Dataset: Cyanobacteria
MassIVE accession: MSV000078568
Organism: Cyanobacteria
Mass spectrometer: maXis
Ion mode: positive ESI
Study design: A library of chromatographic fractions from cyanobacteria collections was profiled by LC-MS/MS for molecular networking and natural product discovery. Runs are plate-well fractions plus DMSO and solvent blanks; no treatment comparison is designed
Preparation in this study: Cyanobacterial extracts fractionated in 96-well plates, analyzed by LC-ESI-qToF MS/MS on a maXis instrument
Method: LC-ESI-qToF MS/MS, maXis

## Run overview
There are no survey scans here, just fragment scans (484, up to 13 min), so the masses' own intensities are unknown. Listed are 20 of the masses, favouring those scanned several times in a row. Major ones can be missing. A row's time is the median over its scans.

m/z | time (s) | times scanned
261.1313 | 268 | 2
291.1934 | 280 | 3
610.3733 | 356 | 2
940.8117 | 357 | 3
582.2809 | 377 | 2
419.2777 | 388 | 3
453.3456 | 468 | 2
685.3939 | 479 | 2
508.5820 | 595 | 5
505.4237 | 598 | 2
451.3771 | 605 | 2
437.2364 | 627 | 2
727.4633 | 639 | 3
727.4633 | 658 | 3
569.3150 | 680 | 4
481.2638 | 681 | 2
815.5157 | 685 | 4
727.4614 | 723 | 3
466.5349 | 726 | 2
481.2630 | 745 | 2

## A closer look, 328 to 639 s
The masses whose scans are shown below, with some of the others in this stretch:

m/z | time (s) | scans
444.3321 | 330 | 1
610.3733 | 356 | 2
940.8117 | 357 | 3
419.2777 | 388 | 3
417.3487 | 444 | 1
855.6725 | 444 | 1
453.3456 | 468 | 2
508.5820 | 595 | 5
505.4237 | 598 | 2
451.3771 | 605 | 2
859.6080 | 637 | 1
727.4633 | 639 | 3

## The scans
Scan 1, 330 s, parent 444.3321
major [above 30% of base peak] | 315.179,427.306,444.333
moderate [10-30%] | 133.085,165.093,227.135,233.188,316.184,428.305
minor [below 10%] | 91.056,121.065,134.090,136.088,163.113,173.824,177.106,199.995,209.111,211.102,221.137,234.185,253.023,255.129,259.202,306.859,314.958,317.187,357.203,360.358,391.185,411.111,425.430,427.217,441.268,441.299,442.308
Composition C24H46NO6+; not identified further. (p = 1.00). Class: Benzene and substituted derivatives.
Assigned peaks:
444.333 = C24H46NO6+ precursor
428.305 = C23H42NO6+ (loss of CH4)
427.306 = C24H43O6+ (loss of NH3)
315.179 = C16H27O6+
234.185 = C15H24NO+
233.188 = C16H25O+
165.093 = C10H13O2+
163.113 = C11H15O+
121.065 = C8H9O+
91.056 = C7H7+

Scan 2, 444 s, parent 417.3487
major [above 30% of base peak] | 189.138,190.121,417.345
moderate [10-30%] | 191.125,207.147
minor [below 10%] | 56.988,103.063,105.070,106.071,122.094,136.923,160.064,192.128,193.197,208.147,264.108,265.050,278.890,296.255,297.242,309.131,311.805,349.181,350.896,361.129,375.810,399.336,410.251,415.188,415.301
C26H45N2O2+; most likely C26H44N2O2 as [M+H]+. No structure assigned. (p = 0.92).
Structure candidates for C26H44N2O2 [M+H]+, most likely first:
CCCCCCCCCCCCCC(=O)NCCCC(=O)NCCc1ccccc1 (in silico), p=16%
none of these, p=84%
Assigned peaks:
417.345 = C26H45N2O2+ precursor
399.336 = C26H43N2O+ (loss of H2O)
296.255 = C18H34NO2+
207.147 = C12H19N2O+
193.197 = C14H25+
190.121 = C12H16NO+
189.138 = C12H17N2+
105.070 = C8H9+

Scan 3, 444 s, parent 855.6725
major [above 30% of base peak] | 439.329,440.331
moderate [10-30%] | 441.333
Appears at about the same time as scan 2, and the two masses fit one molecule, C26H44N2O2, as [M+H]+ there and [2M+Na]+ here. That would make the ion C52H88N4NaO4+.

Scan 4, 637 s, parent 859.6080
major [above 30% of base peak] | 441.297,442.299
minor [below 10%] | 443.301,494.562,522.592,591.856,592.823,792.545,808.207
Composition C52H84NaO8+; not identified further. (p = 0.99) Class: Benzene and substituted derivatives.

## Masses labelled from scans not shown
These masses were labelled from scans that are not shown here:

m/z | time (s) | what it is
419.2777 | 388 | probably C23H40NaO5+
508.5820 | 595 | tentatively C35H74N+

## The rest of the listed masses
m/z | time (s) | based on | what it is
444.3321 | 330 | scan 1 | C24H46NO6+
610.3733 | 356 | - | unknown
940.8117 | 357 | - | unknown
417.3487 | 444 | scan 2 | probably C26H44N2O2 [M+H]+
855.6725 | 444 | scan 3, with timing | probably [2M+Na]+ of the molecule that gives 417.3487 (C26H44N2O2)
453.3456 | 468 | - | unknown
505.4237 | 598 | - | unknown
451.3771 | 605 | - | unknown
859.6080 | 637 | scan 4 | C52H84NaO8+
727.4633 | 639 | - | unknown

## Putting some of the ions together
- At 444 s, 2 masses probably come from one molecule, C26H44N2O2: 417.3487 [M+H]+ and 855.6725 [2M+Na]+.